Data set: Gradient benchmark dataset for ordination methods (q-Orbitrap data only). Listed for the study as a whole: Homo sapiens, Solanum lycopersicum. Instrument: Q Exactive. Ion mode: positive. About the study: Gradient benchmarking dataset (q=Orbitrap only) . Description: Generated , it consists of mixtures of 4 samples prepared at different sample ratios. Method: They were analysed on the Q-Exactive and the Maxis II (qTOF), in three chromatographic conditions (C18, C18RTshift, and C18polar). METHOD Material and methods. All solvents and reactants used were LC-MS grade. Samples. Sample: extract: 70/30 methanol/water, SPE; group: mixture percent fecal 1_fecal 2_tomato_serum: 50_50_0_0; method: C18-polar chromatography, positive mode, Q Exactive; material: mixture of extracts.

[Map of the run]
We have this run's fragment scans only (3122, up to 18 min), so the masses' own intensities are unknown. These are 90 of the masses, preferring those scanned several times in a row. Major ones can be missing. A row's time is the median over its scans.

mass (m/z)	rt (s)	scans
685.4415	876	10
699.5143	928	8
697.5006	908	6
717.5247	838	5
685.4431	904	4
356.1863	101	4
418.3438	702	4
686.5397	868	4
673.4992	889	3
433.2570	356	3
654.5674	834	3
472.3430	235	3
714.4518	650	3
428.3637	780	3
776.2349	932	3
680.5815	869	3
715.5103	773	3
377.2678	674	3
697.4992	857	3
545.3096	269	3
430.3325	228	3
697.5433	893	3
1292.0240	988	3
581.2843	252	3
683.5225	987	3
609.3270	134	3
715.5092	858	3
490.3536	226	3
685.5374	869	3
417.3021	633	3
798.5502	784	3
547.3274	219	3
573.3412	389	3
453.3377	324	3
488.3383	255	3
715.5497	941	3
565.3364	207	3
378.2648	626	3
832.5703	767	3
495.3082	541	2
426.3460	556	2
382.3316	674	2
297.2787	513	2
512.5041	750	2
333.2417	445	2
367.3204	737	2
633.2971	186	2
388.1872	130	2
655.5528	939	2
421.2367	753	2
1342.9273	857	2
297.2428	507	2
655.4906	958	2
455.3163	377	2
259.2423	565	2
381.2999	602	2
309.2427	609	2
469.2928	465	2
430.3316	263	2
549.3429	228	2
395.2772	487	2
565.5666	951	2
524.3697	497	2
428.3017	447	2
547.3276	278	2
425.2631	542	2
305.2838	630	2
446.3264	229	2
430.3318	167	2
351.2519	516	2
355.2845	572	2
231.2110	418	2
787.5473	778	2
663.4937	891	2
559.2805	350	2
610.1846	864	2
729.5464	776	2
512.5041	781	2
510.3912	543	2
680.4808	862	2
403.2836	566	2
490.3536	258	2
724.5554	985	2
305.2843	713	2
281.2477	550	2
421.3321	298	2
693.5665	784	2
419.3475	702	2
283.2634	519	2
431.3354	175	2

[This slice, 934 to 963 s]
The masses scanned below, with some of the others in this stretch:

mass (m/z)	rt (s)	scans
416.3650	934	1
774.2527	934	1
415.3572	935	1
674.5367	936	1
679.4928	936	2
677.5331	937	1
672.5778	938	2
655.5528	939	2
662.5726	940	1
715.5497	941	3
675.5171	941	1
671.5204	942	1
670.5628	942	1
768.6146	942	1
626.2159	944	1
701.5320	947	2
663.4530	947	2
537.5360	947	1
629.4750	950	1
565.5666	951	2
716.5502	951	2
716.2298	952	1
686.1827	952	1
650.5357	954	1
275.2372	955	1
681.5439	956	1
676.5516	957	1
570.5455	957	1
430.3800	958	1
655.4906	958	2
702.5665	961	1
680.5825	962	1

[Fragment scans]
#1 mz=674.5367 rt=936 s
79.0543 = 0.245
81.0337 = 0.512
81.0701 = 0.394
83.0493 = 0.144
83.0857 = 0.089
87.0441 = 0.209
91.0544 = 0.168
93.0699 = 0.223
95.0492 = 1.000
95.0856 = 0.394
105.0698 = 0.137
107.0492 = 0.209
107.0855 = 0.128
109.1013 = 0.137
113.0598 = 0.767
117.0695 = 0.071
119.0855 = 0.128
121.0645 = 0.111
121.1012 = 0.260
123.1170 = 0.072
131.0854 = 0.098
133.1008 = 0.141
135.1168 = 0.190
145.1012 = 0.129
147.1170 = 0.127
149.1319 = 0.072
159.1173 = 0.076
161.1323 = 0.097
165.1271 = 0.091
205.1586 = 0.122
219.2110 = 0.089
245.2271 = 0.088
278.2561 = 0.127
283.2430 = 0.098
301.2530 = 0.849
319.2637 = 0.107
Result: Best ion formula, uncertain: C41H72NO6+. The call may need more than this one scan.
Peak formulas, by exact mass: 79.0543: C6H7+ | 81.0337: C5H5O+ | 81.0701: C6H9+ | 83.0493: C5H7O+ | 83.0857: C6H11+ | 87.0441: C4H7O2+ | 91.0544: C7H7+ | 93.0699: C7H9+ | 95.0492: C6H7O+ | 95.0856: C7H11+ | 105.0698: C8H9+ | 107.0492: C7H7O+ | 107.0855: C8H11+ | 109.1013: C8H13+ | 113.0598: C6H9O2+ | 117.0695: C9H9+ | 119.0855: C9H11+ | 121.0645: C8H9O+ | 123.1170: C9H15+ | 131.0854: C10H11+ | 133.1008: C10H13+ | 145.1012: C11H13+ | 147.1170: C11H15+ | 149.1319: C11H17+ | 159.1173: C12H15+ | 161.1323: C12H17+ | 165.1271: C11H17O+ | 205.1586: C14H21O+ | 219.2110: C16H27+ | 245.2271: C18H29+ | 283.2430: C21H31+ | 301.2530: C21H33O+ | 319.2637: C21H35O2+

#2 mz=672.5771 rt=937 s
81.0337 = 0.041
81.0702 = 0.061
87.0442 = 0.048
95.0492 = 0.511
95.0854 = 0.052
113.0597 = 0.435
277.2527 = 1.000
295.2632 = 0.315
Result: The ion is best explained as C39H78NO7+.
Peak formulas, by exact mass: 81.0337: C5H5O+ | 81.0702: C6H9+ | 87.0442: C4H7O2+ | 95.0492: C6H7O+ | 95.0854: C7H11+ | 113.0597: C6H9O2+ | 277.2527: C19H33O+ | 295.2632: C19H35O2+

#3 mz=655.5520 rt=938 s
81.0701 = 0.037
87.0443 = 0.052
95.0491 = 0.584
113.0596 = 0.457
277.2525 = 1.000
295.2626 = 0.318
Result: Tentative formulas, best first: C39H75O7+, score 0.89; C40H71N4O3+, score 0.08. Top candidate: [M+H]+ of C39H74O7. Assuming C39H75O7+: peaks explained: 295.2626 C19H35O2+, 277.2525 C19H33O+, 113.0596 C6H9O2+, 95.0491 C6H7O+, 87.0443 C4H7O2+.

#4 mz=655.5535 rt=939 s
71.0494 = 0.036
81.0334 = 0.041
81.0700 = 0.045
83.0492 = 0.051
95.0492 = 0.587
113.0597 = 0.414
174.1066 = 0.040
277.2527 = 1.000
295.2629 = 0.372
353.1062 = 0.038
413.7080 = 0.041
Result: By mass alone: 113.0597 C6H9O2+, 95.0492 C6H7O+, 83.0492 C5H7O+. Tentative formulas, best first: C39H75O7+, score 0.19.

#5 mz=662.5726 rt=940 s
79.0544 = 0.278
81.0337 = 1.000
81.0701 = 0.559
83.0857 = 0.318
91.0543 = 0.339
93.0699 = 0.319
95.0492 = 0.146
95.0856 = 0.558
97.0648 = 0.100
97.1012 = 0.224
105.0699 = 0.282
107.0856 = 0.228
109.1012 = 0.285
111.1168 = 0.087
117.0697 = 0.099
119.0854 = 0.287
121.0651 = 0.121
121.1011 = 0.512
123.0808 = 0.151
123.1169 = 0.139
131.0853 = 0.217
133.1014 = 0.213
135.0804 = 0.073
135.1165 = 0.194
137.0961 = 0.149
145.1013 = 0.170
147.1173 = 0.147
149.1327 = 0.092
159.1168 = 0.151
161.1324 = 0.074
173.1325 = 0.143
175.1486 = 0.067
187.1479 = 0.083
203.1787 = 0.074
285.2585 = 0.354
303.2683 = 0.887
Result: Best ion formula, uncertain: C41H76NO5+.
Peak formulas, by exact mass: 79.0544: C6H7+ | 81.0337: C5H5O+ | 81.0701: C6H9+ | 83.0857: C6H11+ | 91.0543: C7H7+ | 93.0699: C7H9+ | 95.0492: C6H7O+ | 95.0856: C7H11+ | 97.0648: C6H9O+ | 97.1012: C7H13+ | 105.0699: C8H9+ | 107.0856: C8H11+ | 109.1012: C8H13+ | 111.1168: C8H15+ | 117.0697: C9H9+ | 119.0854: C9H11+ | 121.0651: C8H9O+ | 123.0808: C8H11O+ | 123.1169: C9H15+ | 131.0853: C10H11+ | 133.1014: C10H13+ | 135.0804: C9H11O+ | 137.0961: C9H13O+ | 145.1013: C11H13+ | 147.1173: C11H15+ | 149.1327: C11H17+ | 159.1168: C12H15+ | 161.1324: C12H17+ | 173.1325: C13H17+ | 175.1486: C13H19+ | 187.1479: C14H19+ | 203.1787: C15H23+ | 285.2585: C21H33+ | 303.2683: C21H35O+

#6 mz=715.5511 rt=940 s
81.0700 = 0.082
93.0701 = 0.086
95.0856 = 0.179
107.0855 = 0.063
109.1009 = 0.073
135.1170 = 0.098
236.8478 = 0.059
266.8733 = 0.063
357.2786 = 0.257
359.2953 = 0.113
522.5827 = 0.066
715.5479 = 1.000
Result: Reads as siloxane background ion. A better scan would help confirm this.

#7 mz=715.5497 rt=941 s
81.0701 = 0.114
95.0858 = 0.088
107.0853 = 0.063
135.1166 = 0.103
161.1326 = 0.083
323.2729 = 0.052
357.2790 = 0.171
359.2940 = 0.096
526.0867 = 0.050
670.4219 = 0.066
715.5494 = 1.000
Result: Reads as siloxane background ion. A better scan would help confirm this.

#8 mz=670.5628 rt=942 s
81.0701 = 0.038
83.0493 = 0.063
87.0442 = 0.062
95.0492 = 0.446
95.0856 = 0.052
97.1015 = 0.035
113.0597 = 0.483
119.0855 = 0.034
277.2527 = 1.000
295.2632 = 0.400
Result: Ion C39H76NO7+; neutral C39H75NO7, RDBE 3; structure open.
Peak formulas, by exact mass: 83.0493: C5H7O+ | 87.0442: C4H7O2+ | 95.0492: C6H7O+ | 95.0856: C7H11+ | 113.0597: C6H9O2+ | 277.2527: C19H33O+ | 295.2632: C19H35O2+

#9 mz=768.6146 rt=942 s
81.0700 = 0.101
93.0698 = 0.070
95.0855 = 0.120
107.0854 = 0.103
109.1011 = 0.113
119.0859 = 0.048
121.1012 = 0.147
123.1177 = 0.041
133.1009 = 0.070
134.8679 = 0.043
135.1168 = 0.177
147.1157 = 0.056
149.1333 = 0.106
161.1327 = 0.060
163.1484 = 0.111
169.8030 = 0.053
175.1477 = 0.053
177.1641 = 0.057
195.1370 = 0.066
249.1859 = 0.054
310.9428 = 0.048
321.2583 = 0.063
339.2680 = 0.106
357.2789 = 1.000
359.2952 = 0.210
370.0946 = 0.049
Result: [M+NH4]+ of C48H78O6; a weak lead is CC(CCC(=O)O)C1CCC2C3CCC4CC(OC(=O)CCC(C)C5CCC6C7C(O)CC8CC(O)CCC8(C)C7CCC56C)CCC4(C)C3CCC12C or something close to it. Likely class: Steroids and steroid derivatives.
Ranked candidates for C48H78O6 [M+NH4]+: CC(CCC(=O)O)C1CCC2C3CCC4CC(OC(=O)CCC(C)C5CCC6C7C(O)CC8CC(O)CCC8(C)C7CCC56C)CCC4(C)C3CCC12C, p=0.06 | CC(CCC(=O)O)C1CCC2C3CCC4CC(OC(=O)CCC(C)C5CCC6C7CC(O)C8CC(O)CCC8(C)C7CCC56C)CCC4(C)C3CCC12C, p=0.05 | CC(CCC(=O)OC1CCC2(C)C(C1)CC(O)C1C2CCC2(C)C(C(C)CCC(=O)O)CCC12)C1CCC2C3C(O)CC4CCCCC4(C)C3CCC12C, p=0.04 | none of these, p=0.85
Peak formulas, by exact mass: 81.0700: C6H9+ | 93.0698: C7H9+ | 95.0855: C7H11+ | 107.0854: C8H11+ | 109.1011: C8H13+ | 119.0859: C9H11+ | 123.1177: C9H15+ | 133.1009: C10H13+ | 149.1333: C11H17+ | 161.1327: C12H17+ | 163.1484: C12H19+ | 175.1477: C13H19+ | 177.1641: C13H21+ | 249.1859: C16H25O2+ | 321.2583: C24H33+ | 339.2680: C24H35O+ | 357.2789: C24H37O2+ | 359.2952: C24H39O2+

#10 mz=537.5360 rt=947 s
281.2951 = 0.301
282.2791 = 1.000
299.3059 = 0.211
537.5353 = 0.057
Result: Likely N-[2-(hexadecanoylamino)ethyl]hexadecanamide, CCCCCCCCCCCCCCCC(=O)NCCNC(=O)CCCCCCCCCCCCCCC or a close isomer (C34H68N2O2, [M+H]+). Likely class: Fatty Acyls.
Peak formulas, by exact mass: 281.2951: C18H37N2+ | 282.2791: C18H36NO+ | 299.3059: C18H39N2O+ | 537.5353: C34H69N2O2+ (precursor)

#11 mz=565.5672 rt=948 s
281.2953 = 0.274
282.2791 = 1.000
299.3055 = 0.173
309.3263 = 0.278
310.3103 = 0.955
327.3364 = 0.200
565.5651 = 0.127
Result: Likely N-[2-(hexadecanoylamino)ethyl]octadecanamide, CCCCCCCCCCCCCCCCCC(=O)NCCNC(=O)CCCCCCCCCCCCCCC or a close isomer (C36H72N2O2, [M+H]+). Likely class: Fatty Acyls.
Peak formulas, by exact mass: 281.2953: C18H37N2+ | 282.2791: C18H36NO+ | 299.3055: C18H39N2O+ | 309.3263: C20H41N2+ | 310.3103: C20H40NO+ | 327.3364: C20H43N2O+ | 565.5651: C36H73N2O2+ (precursor)

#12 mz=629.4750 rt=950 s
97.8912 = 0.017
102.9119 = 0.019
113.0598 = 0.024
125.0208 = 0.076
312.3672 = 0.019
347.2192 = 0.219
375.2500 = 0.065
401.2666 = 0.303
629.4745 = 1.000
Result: By mass alone: 113.0598 C6H9O2+. Tentative formulas, best first: C37H66NaO6+, score 0.09.

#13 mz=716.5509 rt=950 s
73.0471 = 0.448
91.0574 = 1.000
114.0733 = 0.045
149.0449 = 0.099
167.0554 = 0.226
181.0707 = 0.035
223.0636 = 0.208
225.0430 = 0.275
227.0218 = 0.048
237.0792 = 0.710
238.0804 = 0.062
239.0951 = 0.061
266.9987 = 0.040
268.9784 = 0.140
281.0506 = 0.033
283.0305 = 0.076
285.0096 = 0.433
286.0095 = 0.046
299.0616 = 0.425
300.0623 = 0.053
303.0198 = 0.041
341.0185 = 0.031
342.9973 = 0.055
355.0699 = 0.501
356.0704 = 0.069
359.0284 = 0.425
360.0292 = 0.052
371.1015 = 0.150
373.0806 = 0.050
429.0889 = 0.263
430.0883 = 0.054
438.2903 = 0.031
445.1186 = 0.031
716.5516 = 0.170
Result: Reads as siloxane background ion.

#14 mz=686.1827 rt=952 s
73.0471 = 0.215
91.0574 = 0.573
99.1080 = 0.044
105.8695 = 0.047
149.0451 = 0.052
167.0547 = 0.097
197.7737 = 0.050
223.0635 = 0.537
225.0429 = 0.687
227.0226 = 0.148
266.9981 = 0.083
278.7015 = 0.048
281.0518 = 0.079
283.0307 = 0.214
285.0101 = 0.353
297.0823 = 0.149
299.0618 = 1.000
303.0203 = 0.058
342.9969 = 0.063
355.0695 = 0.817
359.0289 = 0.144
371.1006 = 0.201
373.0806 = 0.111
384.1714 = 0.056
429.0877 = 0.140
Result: Reads as siloxane background ion.

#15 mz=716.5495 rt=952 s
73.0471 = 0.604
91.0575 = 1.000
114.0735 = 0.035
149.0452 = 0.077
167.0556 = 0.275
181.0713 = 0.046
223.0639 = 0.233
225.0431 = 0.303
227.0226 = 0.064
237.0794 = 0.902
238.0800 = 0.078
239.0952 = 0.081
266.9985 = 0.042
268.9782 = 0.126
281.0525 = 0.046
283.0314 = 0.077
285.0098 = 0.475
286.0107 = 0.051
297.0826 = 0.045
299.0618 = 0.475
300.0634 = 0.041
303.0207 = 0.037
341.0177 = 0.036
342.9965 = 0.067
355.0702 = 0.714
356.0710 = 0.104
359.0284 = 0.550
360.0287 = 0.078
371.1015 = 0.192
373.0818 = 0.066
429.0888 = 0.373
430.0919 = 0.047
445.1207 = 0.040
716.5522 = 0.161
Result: Reads as siloxane background ion.

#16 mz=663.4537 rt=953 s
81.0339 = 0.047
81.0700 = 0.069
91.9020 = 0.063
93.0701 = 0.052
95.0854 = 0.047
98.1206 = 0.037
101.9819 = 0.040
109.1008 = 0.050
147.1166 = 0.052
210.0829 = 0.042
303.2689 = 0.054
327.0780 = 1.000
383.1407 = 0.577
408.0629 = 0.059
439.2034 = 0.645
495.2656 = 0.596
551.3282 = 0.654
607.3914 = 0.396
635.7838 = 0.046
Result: Mass differences fit C4H8 to 607.3914. Tentative formulas, best first: C42H64O4P+, score 0.63. Top candidate: [M+H]+ of C42H63O4P. Assuming C42H64O4P+: peaks explained: 607.3914 C38H56O4P+, 551.3282 C34H48O4P+, 495.2656 C30H40O4P+, 439.2034 C26H32O4P+, 383.1407 C22H24O4P+, 327.0780 C18H16O4P+, 303.2689 C21H35O+, 147.1166 C11H15+, 109.1008 C8H13+, 95.0854 C7H11+, 93.0701 C7H9+, 81.0700 C6H9+, 81.0339 C5H5O+.

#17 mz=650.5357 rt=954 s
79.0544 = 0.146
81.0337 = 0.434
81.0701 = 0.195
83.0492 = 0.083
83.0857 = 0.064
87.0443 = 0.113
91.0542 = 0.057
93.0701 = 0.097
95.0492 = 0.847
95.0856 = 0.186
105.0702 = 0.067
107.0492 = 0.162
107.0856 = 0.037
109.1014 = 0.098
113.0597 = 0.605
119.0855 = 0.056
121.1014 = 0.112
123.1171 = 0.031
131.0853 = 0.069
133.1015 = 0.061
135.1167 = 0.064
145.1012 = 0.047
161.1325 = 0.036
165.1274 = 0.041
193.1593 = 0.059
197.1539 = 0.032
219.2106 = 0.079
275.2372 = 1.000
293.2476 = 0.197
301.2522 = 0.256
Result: Formula C39H68O6 ([M+NH4]+), rings plus double bonds: 6. No structure assigned.
Peak formulas, by exact mass: 79.0544: C6H7+ | 81.0337: C5H5O+ | 81.0701: C6H9+ | 83.0492: C5H7O+ | 83.0857: C6H11+ | 87.0443: C4H7O2+ | 91.0542: C7H7+ | 93.0701: C7H9+ | 95.0492: C6H7O+ | 95.0856: C7H11+ | 105.0702: C8H9+ | 107.0492: C7H7O+ | 109.1014: C8H13+ | 113.0597: C6H9O2+ | 119.0855: C9H11+ | 131.0853: C10H11+ | 133.1015: C10H13+ | 145.1012: C11H13+ | 165.1274: C11H17O+ | 193.1593: C13H21O+ | 219.2106: C16H27+ | 275.2372: C19H31O+ | 293.2476: C19H33O2+ | 301.2522: C21H33O+

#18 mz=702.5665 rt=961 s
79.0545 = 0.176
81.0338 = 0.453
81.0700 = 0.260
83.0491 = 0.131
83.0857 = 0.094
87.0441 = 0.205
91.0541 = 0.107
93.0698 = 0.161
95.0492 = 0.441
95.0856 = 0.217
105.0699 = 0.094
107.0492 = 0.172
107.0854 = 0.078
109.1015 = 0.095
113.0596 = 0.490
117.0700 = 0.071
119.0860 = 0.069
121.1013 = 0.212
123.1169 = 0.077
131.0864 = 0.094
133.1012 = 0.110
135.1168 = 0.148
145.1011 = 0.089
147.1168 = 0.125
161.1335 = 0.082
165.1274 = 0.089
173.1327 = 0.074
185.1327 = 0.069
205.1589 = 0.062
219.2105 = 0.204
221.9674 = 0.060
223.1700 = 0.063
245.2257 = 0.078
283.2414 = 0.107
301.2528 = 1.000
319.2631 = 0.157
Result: Tentative formulas, best first: C43H76NO6+, score 0.82. Top candidate: [M+NH4]+ of C43H72O6. Assuming C43H76NO6+: fragments: 319.2631 C21H35O2+, 301.2528 C21H33O+, 283.2414 C21H31+, 245.2257 C18H29+, 223.1700 C14H23O2+, 219.2105 C16H27+, 205.1589 C14H21O+, 185.1327 C14H17+, 173.1327 C13H17+, 165.1274 C11H17O+, 161.1335 C12H17+, 147.1168 C11H15+, 145.1011 C11H13+, 133.1012 C10H13+, 131.0864 C10H11+, 123.1169 C9H15+, 119.0860 C9H11+, 117.0700 C9H9+, 113.0596 C6H9O2+, 109.1015 C8H13+, 107.0854 C8H11+, 107.0492 C7H7O+, 105.0699 C8H9+, 95.0856 C7H11+, 95.0492 C6H7O+, 93.0698 C7H9+, 91.0541 C7H7+, 87.0441 C4H7O2+, 83.0857 C6H11+, 83.0491 C5H7O+, 81.0700 C6H9+, 81.0338 C5H5O+, 79.0545 C6H7+.

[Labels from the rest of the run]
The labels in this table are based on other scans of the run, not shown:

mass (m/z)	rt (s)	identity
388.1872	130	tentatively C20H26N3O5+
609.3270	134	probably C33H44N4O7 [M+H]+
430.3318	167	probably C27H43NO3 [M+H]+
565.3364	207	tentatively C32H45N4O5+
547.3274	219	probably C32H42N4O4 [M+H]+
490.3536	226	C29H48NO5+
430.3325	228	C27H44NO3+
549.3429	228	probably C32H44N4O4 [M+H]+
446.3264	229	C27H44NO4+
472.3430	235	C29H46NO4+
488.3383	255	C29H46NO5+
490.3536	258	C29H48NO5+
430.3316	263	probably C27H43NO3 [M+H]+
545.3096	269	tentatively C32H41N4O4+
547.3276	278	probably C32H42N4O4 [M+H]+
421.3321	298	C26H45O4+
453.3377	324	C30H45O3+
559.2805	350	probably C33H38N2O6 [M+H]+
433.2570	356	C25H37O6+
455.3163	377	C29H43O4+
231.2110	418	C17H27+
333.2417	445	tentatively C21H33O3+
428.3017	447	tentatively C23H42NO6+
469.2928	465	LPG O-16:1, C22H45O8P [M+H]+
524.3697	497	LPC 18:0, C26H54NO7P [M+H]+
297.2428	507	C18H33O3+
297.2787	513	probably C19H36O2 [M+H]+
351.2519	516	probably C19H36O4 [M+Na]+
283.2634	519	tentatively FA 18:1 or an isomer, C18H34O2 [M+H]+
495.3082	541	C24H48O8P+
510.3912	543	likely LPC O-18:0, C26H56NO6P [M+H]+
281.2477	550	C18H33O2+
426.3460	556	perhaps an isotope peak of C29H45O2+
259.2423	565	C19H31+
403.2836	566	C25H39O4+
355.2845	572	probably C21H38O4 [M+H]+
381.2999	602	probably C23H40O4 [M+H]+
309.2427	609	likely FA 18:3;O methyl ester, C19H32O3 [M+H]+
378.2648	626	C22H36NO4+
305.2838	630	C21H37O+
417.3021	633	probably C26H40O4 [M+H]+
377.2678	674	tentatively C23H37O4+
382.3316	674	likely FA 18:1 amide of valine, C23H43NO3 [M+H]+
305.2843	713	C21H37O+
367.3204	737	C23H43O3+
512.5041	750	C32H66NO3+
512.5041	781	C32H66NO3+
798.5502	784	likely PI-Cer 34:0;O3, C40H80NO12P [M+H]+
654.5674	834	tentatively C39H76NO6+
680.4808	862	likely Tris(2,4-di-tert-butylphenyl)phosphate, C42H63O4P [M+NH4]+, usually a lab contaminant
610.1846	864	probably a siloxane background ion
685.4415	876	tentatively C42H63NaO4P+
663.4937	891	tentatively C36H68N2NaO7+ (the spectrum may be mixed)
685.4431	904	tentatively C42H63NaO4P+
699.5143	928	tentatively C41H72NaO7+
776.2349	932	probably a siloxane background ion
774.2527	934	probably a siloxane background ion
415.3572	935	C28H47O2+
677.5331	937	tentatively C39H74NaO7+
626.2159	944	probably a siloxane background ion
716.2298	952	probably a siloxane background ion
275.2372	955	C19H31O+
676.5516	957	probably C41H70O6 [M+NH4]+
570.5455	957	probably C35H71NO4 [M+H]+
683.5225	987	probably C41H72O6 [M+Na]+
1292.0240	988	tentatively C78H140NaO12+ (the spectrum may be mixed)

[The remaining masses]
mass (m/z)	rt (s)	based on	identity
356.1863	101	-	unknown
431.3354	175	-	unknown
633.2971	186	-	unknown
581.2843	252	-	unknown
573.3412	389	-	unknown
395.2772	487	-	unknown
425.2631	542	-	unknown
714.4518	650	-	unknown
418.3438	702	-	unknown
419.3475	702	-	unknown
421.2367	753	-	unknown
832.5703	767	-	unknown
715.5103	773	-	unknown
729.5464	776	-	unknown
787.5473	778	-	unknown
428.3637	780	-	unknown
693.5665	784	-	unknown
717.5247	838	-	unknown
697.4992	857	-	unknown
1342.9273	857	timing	probably [2M+NH4]+ of the molecule that gives 680.4808 (likely Tris(2,4-di-tert-butylphenyl)phosphate), usually a lab contaminant
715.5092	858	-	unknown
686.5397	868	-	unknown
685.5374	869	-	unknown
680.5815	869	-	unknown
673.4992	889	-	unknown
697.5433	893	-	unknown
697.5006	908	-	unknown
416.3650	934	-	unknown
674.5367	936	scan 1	tentatively C41H72NO6+
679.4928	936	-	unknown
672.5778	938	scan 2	C39H78NO7+
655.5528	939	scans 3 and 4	unknown
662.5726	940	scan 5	tentatively C41H76NO5+
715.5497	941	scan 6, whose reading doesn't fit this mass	unknown
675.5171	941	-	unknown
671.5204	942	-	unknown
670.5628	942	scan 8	C39H76NO7+
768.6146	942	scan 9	tentatively CC(CCC(=O)O)C1CCC2C3CCC4CC(OC(=O)CCC(C)C5CCC6C7C(O)CC8CC(O)CCC8(C)C7CCC56C)CCC4(C)C3CCC12C or an isomer, C48H78O6 [M+NH4]+
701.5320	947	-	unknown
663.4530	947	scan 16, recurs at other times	unknown (perhaps background, or a peak's tail)
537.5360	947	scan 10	likely N-[2-(hexadecanoylamino)ethyl]hexadecanamide or an isomer, C34H68N2O2 [M+H]+, usually a lab contaminant
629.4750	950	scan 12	unknown
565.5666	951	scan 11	likely N-[2-(hexadecanoylamino)ethyl]octadecanamide or an isomer, C36H72N2O2 [M+H]+, usually a lab contaminant
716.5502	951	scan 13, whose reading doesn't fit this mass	unknown
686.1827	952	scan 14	probably a siloxane background ion
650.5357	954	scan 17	probably C39H68O6 [M+NH4]+
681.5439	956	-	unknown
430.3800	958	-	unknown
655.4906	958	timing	probably [M+Na]+ of the molecule that gives 650.5357 (C39H68O6)
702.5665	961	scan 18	unknown
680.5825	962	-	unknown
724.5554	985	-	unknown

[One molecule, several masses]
- At 862 s, 2 masses probably come from one molecule, likely Tris(2,4-di-tert-butylphenyl)phosphate (C42H63O4P), usually a lab contaminant: 680.4808 [M+NH4]+ and 1342.9273 [2M+NH4]+.
- At 954 s, 2 masses probably come from one molecule, C39H68O6: 650.5357 [M+NH4]+ and 655.4906 [M+Na]+.